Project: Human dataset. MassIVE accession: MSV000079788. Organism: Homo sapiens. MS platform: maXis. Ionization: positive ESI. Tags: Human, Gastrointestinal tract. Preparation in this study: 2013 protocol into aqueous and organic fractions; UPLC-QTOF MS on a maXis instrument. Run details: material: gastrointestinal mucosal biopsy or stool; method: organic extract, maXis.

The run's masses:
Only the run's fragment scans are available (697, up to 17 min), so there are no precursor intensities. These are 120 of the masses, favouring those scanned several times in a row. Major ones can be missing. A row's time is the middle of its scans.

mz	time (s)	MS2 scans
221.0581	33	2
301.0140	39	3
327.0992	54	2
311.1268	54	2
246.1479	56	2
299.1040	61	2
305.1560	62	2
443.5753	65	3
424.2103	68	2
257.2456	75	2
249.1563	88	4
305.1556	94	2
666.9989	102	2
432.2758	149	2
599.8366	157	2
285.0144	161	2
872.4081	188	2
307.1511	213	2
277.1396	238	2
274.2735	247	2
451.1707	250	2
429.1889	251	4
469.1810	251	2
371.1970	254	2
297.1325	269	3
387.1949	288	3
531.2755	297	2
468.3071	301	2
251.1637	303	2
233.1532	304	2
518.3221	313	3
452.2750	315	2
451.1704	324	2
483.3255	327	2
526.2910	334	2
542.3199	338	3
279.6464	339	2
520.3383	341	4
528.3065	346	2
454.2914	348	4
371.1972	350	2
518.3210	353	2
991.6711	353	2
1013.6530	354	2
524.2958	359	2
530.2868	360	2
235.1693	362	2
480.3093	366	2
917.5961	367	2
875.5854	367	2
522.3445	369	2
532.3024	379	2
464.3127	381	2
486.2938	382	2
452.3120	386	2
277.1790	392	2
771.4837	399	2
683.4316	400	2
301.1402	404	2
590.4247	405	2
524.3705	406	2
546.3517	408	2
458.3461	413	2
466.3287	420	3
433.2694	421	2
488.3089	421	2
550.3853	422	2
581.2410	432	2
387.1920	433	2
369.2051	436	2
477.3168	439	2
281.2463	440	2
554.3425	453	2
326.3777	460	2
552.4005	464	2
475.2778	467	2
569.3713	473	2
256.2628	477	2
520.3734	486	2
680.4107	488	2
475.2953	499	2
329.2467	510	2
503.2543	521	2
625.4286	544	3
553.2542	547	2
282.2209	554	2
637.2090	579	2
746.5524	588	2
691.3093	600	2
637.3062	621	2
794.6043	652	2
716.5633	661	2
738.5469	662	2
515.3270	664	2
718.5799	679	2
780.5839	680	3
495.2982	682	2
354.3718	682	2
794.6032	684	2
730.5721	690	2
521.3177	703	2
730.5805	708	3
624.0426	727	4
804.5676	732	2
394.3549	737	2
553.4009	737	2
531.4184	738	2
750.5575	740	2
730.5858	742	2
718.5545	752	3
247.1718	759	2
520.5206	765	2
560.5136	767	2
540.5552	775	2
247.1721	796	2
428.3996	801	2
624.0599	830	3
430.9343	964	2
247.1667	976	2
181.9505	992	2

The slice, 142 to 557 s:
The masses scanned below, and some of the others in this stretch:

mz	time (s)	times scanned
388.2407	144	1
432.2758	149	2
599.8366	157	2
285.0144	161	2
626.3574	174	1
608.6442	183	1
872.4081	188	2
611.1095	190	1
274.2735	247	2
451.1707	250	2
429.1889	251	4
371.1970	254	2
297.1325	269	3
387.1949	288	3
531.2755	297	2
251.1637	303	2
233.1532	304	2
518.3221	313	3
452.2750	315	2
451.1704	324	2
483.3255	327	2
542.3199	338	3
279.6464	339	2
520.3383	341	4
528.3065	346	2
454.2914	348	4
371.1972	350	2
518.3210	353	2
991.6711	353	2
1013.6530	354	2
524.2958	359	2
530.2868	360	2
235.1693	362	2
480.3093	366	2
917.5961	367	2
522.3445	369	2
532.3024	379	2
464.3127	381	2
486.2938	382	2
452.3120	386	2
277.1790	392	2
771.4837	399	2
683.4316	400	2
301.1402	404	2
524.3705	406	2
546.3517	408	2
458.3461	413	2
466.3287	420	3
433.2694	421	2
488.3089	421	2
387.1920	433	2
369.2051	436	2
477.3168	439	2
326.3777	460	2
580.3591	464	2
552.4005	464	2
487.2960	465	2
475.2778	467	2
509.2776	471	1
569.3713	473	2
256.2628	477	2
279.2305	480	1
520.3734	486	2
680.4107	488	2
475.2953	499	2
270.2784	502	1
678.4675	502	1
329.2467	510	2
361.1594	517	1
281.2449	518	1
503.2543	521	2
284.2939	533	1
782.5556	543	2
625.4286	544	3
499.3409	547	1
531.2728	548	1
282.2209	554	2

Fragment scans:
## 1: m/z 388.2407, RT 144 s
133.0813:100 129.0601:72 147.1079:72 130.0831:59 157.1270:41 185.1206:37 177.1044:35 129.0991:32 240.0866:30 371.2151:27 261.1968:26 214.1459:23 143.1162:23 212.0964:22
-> Mass differences fit NH3 to 371.2151. No confident formula. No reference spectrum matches.

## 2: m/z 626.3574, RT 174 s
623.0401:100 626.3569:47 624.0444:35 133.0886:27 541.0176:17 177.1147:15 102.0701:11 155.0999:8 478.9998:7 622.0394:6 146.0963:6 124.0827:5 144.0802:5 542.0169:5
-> Tentative composition C29H56NO11S+. This spectrum alone may not be enough to confirm it. Some main peaks are unassigned, so the spectrum may be mixed.

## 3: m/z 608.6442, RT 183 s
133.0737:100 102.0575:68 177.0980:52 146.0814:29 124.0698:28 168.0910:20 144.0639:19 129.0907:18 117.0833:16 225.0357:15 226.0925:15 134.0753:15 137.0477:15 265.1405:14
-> By mass alone: 146.0814 C6H12NO3+. No confident formula. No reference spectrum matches.

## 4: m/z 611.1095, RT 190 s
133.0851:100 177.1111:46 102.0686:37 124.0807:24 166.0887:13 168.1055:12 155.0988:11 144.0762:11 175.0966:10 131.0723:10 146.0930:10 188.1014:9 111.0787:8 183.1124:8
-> By mass alone: 144.0762 C5H10N3O2+. No confident formula. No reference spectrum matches.

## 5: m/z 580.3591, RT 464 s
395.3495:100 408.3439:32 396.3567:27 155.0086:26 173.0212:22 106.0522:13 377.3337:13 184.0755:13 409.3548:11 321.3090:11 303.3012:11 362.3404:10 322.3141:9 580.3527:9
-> The ion is C28H55NO9P+. This scan alone may not settle the call.

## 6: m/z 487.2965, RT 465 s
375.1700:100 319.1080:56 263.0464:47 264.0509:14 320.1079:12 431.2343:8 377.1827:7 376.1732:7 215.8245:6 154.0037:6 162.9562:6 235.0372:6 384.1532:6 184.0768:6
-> Tentative composition C29H44O4P+. This spectrum alone may not be enough to confirm it. Confidence 0.62.
Ranked candidates for C29H43O4P [M+H]+: CC(C)(C)c1cc2c(c(C(C)(C)C)c1)OP(=O)(O)Oc1c(cc(C(C)(C)C)cc1C(C)(C)C)C2 (0.24); CC(C)(C)c1ccc2c(C(C)(C)C)c1Cc1c(C(C)(C)C)ccc(c1C(C)(C)C)OP(=O)(O)O2 (0.03); something else (0.73)
Peaks: m/z 431.2343 C25H36O4P+ (C4H8 lost); m/z 375.1700 C21H28O4P+; m/z 319.1080 C17H20O4P+; m/z 263.0464 C13H12O4P+

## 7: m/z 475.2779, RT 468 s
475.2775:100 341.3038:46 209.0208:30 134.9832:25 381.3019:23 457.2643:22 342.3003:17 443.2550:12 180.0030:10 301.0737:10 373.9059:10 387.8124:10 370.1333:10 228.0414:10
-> The ion is C22H45NaO7P+. This scan alone may not settle the call.

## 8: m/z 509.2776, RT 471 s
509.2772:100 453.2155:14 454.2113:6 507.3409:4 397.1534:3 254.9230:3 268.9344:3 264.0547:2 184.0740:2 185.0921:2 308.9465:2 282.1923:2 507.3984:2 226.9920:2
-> Mass differences fit C4H8 to 453.2155. No confident formula. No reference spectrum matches.

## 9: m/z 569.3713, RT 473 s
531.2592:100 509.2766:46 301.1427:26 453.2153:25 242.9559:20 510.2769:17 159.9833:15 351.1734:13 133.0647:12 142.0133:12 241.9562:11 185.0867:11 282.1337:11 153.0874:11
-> By mass alone: 142.0133 C5H4NO4+. No confident formula. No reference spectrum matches.

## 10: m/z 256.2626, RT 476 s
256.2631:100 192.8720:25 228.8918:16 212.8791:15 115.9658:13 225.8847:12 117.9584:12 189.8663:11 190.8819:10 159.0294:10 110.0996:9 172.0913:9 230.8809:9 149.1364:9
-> Tentative composition C16H34NO+. This scan alone may not settle the call. Some main peaks are unassigned, so the spectrum may be mixed.

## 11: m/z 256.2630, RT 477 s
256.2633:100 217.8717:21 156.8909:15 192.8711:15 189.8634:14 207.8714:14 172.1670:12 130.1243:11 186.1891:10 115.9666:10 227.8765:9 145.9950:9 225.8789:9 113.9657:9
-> Tentative composition C16H34NO+. This scan alone may not settle the call.

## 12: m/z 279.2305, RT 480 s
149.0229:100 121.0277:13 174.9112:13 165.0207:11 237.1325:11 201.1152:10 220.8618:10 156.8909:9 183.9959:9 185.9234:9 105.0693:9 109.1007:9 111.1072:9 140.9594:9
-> Tentative composition C18H31O2+. Some main peaks are unassigned, so the spectrum may be mixed.

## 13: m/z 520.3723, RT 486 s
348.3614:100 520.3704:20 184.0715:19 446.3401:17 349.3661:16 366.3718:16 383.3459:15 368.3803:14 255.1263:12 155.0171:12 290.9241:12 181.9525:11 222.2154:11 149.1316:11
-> Tentative composition C27H55NO6P+. This scan alone may not settle the call.

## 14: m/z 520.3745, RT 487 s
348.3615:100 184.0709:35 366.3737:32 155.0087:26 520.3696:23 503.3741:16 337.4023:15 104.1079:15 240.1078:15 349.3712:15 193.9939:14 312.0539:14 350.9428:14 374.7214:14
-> Tentative composition C27H55NO6P+.

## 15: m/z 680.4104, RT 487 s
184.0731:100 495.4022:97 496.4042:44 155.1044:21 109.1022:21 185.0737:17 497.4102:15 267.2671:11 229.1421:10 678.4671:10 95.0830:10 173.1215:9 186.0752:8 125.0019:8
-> Tentatively the lipid PS 27:1;O (C33H62NO11P, [M+H]+). Confidence 0.63.
Peaks: m/z 495.4022 C30H55O5+; m/z 267.2671 C18H35O+; m/z 184.0731 C5H15NO4P+; m/z 109.1022 C8H13+

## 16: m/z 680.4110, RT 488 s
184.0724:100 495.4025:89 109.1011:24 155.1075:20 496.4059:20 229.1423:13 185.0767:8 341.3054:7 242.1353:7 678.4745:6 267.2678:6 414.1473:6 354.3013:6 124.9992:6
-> Tentatively the lipid PS 27:1;O (C33H62NO11P, [M+H]+). Confidence 0.64.
Peaks: m/z 495.4025 C30H55O5+; m/z 354.3013 C21H40NO3+; m/z 341.3054 C21H41O3+; m/z 267.2678 C18H35O+; m/z 229.1423 C12H21O4+; m/z 184.0724 C5H15NO4P+; m/z 155.1075 C9H15O2+; m/z 124.9992 C2H6O4P+; m/z 109.1011 C8H13+

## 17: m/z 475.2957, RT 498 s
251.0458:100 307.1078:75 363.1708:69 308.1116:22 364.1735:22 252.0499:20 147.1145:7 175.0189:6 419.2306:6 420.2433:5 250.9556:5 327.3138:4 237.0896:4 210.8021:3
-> Likely formula C28H43O4P ([M+H]+, ion C28H44O4P+). Confidence 0.87.
Peaks: m/z 363.1708 C20H28O4P+; m/z 307.1078 C16H20O4P+; m/z 251.0458 C12H12O4P+

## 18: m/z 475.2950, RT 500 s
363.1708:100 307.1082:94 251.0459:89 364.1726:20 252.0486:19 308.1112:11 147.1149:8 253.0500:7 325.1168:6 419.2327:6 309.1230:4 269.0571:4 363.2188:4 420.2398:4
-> Likely formula C28H43O4P ([M+H]+, ion C28H44O4P+). Confidence 0.88.
Peaks: m/z 419.2327 C24H36O4P+ (C4H8 lost); m/z 363.1708 C20H28O4P+; m/z 307.1082 C16H20O4P+; m/z 251.0459 C12H12O4P+

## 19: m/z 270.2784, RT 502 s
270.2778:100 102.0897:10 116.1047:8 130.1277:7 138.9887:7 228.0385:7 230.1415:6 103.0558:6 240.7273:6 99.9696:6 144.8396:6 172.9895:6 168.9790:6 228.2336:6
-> Tentative composition C17H36NO+.

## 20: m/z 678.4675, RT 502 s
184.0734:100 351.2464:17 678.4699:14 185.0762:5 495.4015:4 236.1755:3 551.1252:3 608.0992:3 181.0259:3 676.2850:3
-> Likely the lipid PC 27:1;O (C35H68NO9P, [M+H]+). This scan alone may not settle the call. Confidence 0.79.
Peaks: m/z 678.4699 precursor; m/z 184.0734 C5H15NO4P+

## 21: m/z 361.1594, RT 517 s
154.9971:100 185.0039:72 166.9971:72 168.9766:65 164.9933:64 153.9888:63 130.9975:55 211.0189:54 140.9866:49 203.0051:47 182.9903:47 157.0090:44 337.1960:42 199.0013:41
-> Formula candidates: C15H25N2O8+ 0.20. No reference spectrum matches.

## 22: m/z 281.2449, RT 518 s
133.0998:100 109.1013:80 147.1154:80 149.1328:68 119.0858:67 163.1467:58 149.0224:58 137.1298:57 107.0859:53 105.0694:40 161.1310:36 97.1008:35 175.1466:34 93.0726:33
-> The ion is C18H33O2+. This scan alone may not settle the call.

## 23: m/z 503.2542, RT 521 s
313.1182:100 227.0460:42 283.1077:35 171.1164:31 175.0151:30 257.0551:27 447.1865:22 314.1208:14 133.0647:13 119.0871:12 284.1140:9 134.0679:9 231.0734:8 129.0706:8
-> By mass alone: 129.0706 C10H9+, 119.0871 C9H11+. No confident formula. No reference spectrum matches.

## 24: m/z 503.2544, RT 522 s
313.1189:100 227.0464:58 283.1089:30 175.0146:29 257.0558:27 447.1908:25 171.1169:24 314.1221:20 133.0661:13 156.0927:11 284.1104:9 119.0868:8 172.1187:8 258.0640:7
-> Tentative composition C28H40O6P+. Confidence 0.52.
Peaks: m/z 447.1908 C24H32O6P+ (C4H8 lost); m/z 313.1189 C15H22O5P+; m/z 283.1089 C14H20O4P+; m/z 227.0464 C10H12O4P+; m/z 175.0146 C6H8O4P+; m/z 171.1169 C13H15+; m/z 133.0661 C9H9O+; m/z 119.0868 C9H11+

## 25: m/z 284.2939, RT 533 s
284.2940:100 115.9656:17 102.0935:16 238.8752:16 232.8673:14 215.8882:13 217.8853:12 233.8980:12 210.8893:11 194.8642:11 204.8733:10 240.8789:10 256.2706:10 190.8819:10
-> Tentative composition C18H38NO+. Some main peaks are unassigned, so the spectrum may be mixed.

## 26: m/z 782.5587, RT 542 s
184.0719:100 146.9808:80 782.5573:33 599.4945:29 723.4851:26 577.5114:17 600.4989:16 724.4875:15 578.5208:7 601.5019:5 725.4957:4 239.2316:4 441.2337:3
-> Tentative composition C42H82NNaO8P+. This scan alone may not settle the call. Confidence 0.76.
Peaks: m/z 724.4875 C38H72NNaO8P+ (C4H10 lost); m/z 600.4989 C36H67NNaO4+

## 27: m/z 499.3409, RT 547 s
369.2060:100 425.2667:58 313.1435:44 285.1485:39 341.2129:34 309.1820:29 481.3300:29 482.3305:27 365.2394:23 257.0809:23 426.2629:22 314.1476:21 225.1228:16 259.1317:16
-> The ion is C31H47O5+. This scan alone may not settle the call. Confidence 0.95.
Ranked candidates: CC(C)=CCCC1(C)C(CC=C(C)C)CC2(C)C(=O)C1(C(=O)C(C)C)C(=O)C1=C2OC(C(C)(C)O)C1 as [M+H]+ (0.04); CCC(C)C(=O)C12C(=O)C(CC=C(C)C)=C3OC(C(C)(C)O)CC3(CC(CC=C(C)C)C1(C)C)C2=O as [M+H]+ (0.03); Butyl lucidenate Q, CCCCOC(=O)CCC(C)C1CC(O)C2(C)C3=C(C(=O)CC12C)C1(C)CCC(=O)C(C)(C)C1CC3O as [M+H-H2O]+ (0.03); something else (0.90)
Peaks: m/z 481.3300 C31H45O4+ (H2O lost); m/z 425.2667 C27H37O4+ (C4H10O lost); m/z 369.2060 C23H29O4+; m/z 341.2129 C22H29O3+; m/z 313.1435 C19H21O4+; m/z 285.1485 C18H21O3+; m/z 259.1317 C16H19O3+; m/z 257.0809 C15H13O4+

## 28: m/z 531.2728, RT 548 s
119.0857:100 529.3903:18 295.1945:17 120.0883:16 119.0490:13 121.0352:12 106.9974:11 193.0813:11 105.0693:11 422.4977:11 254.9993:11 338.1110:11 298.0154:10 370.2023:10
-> By mass alone: 119.0857 C9H11+. No confident formula. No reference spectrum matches.

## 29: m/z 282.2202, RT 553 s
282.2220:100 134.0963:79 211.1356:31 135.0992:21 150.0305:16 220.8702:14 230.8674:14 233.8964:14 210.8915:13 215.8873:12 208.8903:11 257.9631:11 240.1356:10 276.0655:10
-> The ion is C20H28N+. This scan alone may not settle the call.

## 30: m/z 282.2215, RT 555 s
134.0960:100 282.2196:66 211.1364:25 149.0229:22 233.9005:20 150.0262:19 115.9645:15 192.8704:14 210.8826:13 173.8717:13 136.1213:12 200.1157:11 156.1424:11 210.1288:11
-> Formula candidates: C20H28N+ 0.24. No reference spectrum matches.

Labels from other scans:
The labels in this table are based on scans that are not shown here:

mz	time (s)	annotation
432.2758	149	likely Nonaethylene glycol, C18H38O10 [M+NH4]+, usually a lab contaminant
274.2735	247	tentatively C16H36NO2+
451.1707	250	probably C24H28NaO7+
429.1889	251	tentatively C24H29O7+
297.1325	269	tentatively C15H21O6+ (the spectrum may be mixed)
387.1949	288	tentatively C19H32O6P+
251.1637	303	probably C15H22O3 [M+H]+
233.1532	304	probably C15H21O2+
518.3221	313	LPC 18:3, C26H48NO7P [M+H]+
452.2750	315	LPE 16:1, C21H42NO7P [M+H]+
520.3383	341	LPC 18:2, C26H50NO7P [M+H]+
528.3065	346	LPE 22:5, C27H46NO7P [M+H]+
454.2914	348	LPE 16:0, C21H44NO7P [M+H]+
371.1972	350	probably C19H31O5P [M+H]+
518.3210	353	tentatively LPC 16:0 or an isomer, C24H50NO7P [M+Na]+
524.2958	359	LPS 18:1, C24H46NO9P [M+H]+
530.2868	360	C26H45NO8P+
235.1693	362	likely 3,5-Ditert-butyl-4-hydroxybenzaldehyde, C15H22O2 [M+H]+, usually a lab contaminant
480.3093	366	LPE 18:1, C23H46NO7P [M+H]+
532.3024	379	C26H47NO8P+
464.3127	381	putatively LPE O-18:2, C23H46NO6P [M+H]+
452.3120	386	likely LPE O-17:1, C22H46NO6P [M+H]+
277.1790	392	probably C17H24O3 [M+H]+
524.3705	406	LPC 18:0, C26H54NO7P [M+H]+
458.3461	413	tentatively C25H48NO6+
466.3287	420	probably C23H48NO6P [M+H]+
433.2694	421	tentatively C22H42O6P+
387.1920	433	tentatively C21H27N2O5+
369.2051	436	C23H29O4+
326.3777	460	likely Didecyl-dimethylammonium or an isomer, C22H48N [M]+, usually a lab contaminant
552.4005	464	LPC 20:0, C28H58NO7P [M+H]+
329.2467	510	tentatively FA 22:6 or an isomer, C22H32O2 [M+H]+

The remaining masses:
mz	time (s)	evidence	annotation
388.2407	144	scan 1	no label
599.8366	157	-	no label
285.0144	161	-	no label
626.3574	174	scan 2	tentatively C29H56NO11S+ (the spectrum may be mixed)
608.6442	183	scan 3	no label
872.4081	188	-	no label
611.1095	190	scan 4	no label
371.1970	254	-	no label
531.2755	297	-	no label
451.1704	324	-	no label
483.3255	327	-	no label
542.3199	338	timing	probably [M+Na]+ of the molecule that gives 520.3383 (LPC 18:2)
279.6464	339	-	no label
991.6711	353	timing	probably [2M+H]+ of the molecule that gives 518.3210 (tentatively LPC 16:0 or an isomer)
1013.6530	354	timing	probably [2M+Na]+ of the molecule that gives 518.3210 (tentatively LPC 16:0 or an isomer)
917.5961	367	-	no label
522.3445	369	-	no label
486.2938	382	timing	probably [M+Na]+ of the molecule that gives 464.3127 (putatively LPE O-18:2)
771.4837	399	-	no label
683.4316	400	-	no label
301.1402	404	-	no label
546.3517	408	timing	probably [M+Na]+ of the molecule that gives 524.3705 (LPC 18:0)
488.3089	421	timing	probably [M+Na]+ of the molecule that gives 466.3287 (C23H48NO6P)
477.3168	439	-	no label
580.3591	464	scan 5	probably C28H55NO9P+
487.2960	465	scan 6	tentatively C29H44O4P+
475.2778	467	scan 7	probably C22H45NaO7P+
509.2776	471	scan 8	no label
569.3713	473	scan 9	no label
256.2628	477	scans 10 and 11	tentatively C16H34NO+ (the spectrum may be mixed)
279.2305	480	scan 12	tentatively C18H31O2+ (the spectrum may be mixed)
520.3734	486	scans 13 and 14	tentatively C27H55NO6P+
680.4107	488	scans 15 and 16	tentatively PS 27:1;O, C33H62NO11P [M+H]+
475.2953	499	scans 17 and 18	probably C28H43O4P [M+H]+
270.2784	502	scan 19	tentatively C17H36NO+
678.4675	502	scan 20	likely PC 27:1;O, C35H68NO9P [M+H]+
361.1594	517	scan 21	no label
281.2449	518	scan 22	probably C18H33O2+
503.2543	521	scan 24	tentatively C28H40O6P+
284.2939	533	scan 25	tentatively C18H38NO+ (the spectrum may be mixed)
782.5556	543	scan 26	tentatively C42H82NNaO8P+
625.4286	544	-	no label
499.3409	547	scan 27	probably C31H47O5+
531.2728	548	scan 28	no label
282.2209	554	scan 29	probably C20H28N+

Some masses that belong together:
- At 341 s, 2 masses probably come from one molecule, LPC 18:2 (C26H50NO7P): 520.3383 [M+H]+ and 542.3199 [M+Na]+.
- At 353 s, 3 masses probably come from one molecule, tentatively LPC 16:0 or an isomer (C24H50NO7P): 518.3210 [M+Na]+, 991.6711 [2M+H]+ and 1013.6530 [2M+Na]+.
- At 381 s, 2 masses probably come from one molecule, putatively LPE O-18:2 (C23H46NO6P): 464.3127 [M+H]+ and 486.2938 [M+Na]+.
- At 406 s, 2 masses probably come from one molecule, LPC 18:0 (C26H54NO7P): 524.3705 [M+H]+ and 546.3517 [M+Na]+.
- At 420 s, 2 masses probably come from one molecule, C23H48NO6P: 466.3287 [M+H]+ and 488.3089 [M+Na]+.